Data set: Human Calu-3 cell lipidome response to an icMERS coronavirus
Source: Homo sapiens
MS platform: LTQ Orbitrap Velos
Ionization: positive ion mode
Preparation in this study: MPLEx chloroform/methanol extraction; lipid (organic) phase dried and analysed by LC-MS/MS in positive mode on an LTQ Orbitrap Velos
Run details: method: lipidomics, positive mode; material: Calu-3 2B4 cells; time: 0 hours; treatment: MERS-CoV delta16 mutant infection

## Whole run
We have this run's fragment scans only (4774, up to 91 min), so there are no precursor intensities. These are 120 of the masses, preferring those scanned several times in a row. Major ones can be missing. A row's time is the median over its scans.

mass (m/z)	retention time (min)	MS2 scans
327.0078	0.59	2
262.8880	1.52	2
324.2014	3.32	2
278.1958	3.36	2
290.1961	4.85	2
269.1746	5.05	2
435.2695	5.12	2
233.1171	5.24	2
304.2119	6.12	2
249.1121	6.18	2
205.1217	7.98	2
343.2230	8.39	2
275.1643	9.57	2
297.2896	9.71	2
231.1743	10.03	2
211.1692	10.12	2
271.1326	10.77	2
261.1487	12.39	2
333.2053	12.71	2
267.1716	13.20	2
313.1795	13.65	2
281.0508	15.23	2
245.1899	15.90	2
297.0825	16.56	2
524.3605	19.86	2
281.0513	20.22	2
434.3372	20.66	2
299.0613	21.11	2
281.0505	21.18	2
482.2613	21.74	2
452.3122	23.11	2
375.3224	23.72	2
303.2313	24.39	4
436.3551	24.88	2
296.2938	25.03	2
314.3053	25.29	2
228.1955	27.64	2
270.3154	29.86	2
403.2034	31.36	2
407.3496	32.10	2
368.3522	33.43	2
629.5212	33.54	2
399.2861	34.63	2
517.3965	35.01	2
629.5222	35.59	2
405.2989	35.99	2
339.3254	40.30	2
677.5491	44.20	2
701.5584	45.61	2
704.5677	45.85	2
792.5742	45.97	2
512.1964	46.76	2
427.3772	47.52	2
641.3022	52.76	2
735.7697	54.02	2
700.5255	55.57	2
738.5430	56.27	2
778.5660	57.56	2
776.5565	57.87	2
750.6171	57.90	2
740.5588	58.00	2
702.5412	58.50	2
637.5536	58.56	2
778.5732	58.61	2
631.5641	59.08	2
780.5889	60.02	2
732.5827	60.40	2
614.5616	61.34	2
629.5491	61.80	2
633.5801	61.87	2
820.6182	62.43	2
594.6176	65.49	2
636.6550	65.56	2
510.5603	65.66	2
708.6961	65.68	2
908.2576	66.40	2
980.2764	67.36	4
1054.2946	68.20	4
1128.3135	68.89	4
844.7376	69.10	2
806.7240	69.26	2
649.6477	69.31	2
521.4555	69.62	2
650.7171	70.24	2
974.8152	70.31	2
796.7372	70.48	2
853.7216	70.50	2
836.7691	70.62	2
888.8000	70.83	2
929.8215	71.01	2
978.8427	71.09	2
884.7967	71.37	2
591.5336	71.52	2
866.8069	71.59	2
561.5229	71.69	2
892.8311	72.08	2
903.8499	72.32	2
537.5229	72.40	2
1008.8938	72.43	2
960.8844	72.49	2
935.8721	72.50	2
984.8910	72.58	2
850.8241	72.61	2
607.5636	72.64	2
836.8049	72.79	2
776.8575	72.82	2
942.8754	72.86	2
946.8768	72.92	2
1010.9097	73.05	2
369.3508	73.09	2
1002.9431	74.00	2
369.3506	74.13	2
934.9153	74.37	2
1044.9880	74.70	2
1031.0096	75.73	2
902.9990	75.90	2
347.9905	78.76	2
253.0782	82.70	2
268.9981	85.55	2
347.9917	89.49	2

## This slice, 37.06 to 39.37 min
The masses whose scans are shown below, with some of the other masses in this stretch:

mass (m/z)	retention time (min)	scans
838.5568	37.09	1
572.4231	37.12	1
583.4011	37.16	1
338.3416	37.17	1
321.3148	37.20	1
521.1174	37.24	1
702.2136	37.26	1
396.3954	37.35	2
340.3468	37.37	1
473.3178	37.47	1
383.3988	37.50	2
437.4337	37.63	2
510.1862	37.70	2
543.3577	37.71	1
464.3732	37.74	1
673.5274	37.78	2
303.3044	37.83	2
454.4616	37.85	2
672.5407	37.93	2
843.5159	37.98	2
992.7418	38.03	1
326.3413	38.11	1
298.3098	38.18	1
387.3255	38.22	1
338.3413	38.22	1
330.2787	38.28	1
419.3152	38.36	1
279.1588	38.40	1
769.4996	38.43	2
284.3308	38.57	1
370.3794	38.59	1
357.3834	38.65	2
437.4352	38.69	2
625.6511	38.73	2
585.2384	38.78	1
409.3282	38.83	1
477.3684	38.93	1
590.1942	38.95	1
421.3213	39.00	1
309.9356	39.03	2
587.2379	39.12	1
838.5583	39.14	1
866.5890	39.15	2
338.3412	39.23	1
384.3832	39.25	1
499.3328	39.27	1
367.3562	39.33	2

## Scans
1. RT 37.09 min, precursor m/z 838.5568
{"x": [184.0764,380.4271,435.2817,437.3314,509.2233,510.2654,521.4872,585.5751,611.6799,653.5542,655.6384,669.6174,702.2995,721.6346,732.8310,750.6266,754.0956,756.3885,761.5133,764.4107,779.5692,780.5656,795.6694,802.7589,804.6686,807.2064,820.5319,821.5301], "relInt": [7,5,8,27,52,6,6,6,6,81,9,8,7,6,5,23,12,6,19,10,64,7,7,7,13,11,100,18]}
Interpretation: Fragments are those of a phosphatidylserine. Mass fits PS 40:5, C46H80NO10P, as [M+H]+. Sum composition; the individual chains are not resolved.

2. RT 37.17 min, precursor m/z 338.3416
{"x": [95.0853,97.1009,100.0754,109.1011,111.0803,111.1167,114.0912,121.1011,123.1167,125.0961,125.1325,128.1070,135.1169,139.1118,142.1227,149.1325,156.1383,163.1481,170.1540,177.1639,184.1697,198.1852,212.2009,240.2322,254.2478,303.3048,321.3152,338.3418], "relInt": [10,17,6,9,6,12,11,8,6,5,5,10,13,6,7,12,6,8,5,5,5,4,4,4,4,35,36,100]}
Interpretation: Losses: H3N (ammonia) to 321.3152. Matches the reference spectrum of FA 22:1 amide: C22H43NO, ion [M+H]+. The chain is known only by its carbons and double bonds.

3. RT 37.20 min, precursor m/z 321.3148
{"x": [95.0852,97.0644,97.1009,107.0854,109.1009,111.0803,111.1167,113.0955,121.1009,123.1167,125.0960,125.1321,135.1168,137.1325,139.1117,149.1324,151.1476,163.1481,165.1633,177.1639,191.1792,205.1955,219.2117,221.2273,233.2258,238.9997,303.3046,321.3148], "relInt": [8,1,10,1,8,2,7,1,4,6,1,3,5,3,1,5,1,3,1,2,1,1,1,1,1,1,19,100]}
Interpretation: Appears at about the same time as scan 2, and the two masses fit one molecule, C22H43NO, as [M+H]+ there and [M+H-NH3]+ here. The ion is then C22H41O+.

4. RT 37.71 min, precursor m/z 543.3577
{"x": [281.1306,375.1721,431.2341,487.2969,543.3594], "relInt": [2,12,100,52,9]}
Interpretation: Ion C33H52O4P+, likely [M+H]+ of C33H51O4P; structure open. (p = 0.91).
Possible structures for C33H51O4P [M+H]+ (probability):
- CCC(C)OP1(=O)Oc2c(cc(C(C)(C)C)cc2C(C)(C)C)Cc2cc(C(C)(C)C)cc(C(C)(C)C)c2O1 0.14
- not listed 0.86

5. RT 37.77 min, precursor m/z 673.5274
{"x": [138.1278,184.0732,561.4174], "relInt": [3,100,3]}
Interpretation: Fragments are those of a sphingomyelin. Mass fits SM 32:2;O2, C37H73N2O6P, as [M+H]+.

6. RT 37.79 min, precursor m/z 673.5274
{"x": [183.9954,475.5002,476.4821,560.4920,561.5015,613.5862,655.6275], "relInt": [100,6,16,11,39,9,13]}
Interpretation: Ion formula C37H74N2O6P+; adduct and structure open. A better scan would help confirm this.

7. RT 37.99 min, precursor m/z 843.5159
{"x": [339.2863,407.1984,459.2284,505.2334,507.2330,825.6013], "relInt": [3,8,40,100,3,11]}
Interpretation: Tentative composition C46H77NaO10P+.

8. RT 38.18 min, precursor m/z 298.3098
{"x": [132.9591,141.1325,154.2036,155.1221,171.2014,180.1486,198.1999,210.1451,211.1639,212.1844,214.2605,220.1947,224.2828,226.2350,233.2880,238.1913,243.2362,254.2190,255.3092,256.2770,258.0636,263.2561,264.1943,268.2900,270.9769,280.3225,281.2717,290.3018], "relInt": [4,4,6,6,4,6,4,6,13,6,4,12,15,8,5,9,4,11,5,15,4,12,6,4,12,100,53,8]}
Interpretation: Tentative composition C19H40NO+. Much of the strong signal is not assigned to this ion.

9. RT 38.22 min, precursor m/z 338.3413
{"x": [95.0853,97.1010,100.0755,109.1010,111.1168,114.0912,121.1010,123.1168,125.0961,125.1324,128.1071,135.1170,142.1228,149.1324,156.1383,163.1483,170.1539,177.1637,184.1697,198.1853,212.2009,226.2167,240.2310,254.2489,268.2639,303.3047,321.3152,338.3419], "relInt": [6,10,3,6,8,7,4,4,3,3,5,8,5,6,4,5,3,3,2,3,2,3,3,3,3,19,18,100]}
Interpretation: The precursor loses H3N (ammonia) to 321.3152. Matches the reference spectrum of FA 22:1 amide: C22H43NO, ion [M+H]+. The chain is known only by its carbons and double bonds.

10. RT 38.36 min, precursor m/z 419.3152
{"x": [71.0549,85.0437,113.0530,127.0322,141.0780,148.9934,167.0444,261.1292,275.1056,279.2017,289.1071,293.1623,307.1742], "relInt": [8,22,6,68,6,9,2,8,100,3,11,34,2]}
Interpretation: Tentative composition C26H43O4+. A better scan would help confirm this. Much of the strong signal is not assigned to this ion.

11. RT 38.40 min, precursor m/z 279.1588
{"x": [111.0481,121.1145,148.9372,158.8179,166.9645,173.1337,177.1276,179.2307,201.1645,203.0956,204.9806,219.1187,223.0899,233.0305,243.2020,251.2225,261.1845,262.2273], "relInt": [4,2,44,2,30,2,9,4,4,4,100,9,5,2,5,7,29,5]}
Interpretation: Ion formula C16H23O4+; adduct and structure open. A better scan would help confirm this. Much of the strong signal is not assigned to this ion.

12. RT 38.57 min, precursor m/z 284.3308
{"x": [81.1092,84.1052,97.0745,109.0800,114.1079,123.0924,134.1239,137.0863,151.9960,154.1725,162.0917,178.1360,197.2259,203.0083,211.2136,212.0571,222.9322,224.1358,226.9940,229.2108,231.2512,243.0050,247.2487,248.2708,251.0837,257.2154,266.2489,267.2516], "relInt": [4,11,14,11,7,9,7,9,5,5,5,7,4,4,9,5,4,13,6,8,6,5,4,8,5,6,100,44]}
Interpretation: Tentative composition C19H42N+.

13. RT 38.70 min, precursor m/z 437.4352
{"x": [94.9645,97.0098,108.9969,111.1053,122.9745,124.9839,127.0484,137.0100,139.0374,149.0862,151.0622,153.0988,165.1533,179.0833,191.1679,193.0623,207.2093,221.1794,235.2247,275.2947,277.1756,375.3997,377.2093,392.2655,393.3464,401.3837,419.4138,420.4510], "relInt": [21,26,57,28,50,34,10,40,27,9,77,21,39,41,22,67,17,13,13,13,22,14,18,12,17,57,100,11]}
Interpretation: Ion formula C29H57O2+; adduct and structure open. A better scan would help confirm this. Much of the strong signal is not assigned to this ion.

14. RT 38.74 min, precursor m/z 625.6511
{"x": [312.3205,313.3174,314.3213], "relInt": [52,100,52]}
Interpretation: Tentative composition C40H83N2O2+. The selected precursor is its M+2 isotope peak.

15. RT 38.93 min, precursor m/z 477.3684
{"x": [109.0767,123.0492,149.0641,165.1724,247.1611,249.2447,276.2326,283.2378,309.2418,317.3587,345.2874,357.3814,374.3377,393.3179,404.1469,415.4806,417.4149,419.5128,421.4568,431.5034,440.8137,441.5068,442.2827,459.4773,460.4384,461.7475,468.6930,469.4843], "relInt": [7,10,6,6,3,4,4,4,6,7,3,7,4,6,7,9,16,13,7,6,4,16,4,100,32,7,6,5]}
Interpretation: Tentative composition C28H49N2O4+. A better scan would help confirm this. Much of the strong signal is not assigned to this ion.

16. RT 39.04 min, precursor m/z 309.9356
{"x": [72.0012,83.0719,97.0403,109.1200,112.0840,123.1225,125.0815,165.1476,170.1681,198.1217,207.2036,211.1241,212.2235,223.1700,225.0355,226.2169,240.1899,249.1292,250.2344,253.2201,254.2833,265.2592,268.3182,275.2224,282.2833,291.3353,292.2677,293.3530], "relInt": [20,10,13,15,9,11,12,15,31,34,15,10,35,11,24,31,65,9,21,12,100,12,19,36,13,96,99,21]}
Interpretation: By mass alone: 97.0403 C4H5N2O+. No formula scored well. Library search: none.

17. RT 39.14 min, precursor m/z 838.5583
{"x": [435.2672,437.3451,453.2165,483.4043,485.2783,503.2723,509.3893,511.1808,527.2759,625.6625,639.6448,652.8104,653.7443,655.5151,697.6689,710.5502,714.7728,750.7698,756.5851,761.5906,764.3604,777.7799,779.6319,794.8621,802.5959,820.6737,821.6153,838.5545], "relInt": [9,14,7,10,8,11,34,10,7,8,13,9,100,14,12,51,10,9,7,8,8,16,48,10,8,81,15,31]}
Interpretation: Tentative composition C46H81NO10P+. A better scan would help confirm this. Much of the strong signal is not assigned to this ion.

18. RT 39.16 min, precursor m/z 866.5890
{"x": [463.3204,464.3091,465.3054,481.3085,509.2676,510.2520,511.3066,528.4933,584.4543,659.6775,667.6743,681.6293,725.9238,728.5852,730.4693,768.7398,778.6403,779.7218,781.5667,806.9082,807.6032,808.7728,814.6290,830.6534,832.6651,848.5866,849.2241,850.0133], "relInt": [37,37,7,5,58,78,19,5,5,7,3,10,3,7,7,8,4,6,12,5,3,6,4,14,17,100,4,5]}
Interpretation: Fragments: 509.2676 C27H42O7P+, 481.3085 C27H46O5P+, 463.3204 C31H43O3+. Tentative composition C48H85NO10P+.

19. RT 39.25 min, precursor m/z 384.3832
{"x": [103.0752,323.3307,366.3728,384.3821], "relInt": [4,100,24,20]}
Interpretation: Mass differences fit H2O to 366.3728. Fragments: 366.3728 C24H48NO+, 323.3307 C22H43O+. Ion C24H50NO2+, likely [M+H]+ of C24H49NO2; structure open. (p = 0.73).
Possible structures for C24H49NO2 [M+H]+ (probability):
- NAE 22:0, CCCCCCCCCCCCCCCCCCCCCC(=O)NCCO 0.16
- not listed 0.84

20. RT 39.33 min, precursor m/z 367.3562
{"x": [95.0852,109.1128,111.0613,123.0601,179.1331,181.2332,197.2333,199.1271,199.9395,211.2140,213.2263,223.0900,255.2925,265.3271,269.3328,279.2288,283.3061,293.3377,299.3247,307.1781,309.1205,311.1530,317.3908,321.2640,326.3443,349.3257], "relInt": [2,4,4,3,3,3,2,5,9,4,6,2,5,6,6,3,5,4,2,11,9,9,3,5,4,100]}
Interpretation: Ion formula C24H47O2+; adduct and structure open. A better scan would help confirm this. Much of the strong signal is not assigned to this ion.

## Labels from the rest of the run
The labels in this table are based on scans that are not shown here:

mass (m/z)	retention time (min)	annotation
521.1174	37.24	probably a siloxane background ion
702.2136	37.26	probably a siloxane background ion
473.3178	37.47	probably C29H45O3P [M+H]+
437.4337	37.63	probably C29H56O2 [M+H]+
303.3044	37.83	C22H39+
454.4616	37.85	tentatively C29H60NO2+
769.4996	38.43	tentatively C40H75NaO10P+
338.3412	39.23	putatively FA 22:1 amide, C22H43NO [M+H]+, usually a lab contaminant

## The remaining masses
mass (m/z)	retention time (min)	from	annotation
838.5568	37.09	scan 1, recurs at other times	PS 40:5, C46H80NO10P [M+H]+ (perhaps background, or a peak's tail)
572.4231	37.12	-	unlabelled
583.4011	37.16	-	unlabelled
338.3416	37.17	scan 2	putatively FA 22:1 amide, C22H43NO [M+H]+, usually a lab contaminant
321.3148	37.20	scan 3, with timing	probably [M+H-NH3]+ of the molecule that gives 338.3416 (putatively FA 22:1 amide), usually a lab contaminant
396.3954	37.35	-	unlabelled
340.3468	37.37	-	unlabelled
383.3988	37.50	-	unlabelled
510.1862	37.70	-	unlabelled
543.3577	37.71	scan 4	probably C33H51O4P [M+H]+
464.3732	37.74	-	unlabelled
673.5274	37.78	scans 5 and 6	SM 32:2;O2, C37H73N2O6P [M+H]+
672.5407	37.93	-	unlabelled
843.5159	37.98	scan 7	tentatively C46H77NaO10P+
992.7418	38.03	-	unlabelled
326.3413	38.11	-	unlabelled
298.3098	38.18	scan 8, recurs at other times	tentatively C19H40NO+ (the spectrum may be mixed) (perhaps background, or a peak's tail)
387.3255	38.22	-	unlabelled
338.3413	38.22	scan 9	putatively FA 22:1 amide, C22H43NO [M+H]+, usually a lab contaminant
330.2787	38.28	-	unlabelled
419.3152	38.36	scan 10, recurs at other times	tentatively C26H43O4+ (the spectrum may be mixed) (perhaps background, or a peak's tail)
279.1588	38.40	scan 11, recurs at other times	probably C16H23O4+ (the spectrum may be mixed) (perhaps background, or a peak's tail)
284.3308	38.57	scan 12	tentatively C19H42N+
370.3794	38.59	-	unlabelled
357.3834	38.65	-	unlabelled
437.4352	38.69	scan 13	probably C29H57O2+ (the spectrum may be mixed)
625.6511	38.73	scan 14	perhaps an isotope peak of C40H83N2O2+
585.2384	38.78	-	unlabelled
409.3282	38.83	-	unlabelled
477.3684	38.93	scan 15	tentatively C28H49N2O4+ (the spectrum may be mixed)
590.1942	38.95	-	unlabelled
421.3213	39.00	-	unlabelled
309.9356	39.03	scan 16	unlabelled
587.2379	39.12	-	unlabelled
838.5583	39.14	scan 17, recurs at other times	tentatively C46H81NO10P+ (the spectrum may be mixed) (perhaps background, or a peak's tail)
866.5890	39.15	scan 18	tentatively C48H85NO10P+
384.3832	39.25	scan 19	probably C24H49NO2 [M+H]+
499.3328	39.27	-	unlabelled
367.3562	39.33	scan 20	probably C24H47O2+ (the spectrum may be mixed)

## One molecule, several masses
- At 37.17 min, 2 masses probably come from one molecule, putatively FA 22:1 amide (C22H43NO), usually a lab contaminant: 338.3416 [M+H]+ and 321.3148 [M+H-NH3]+.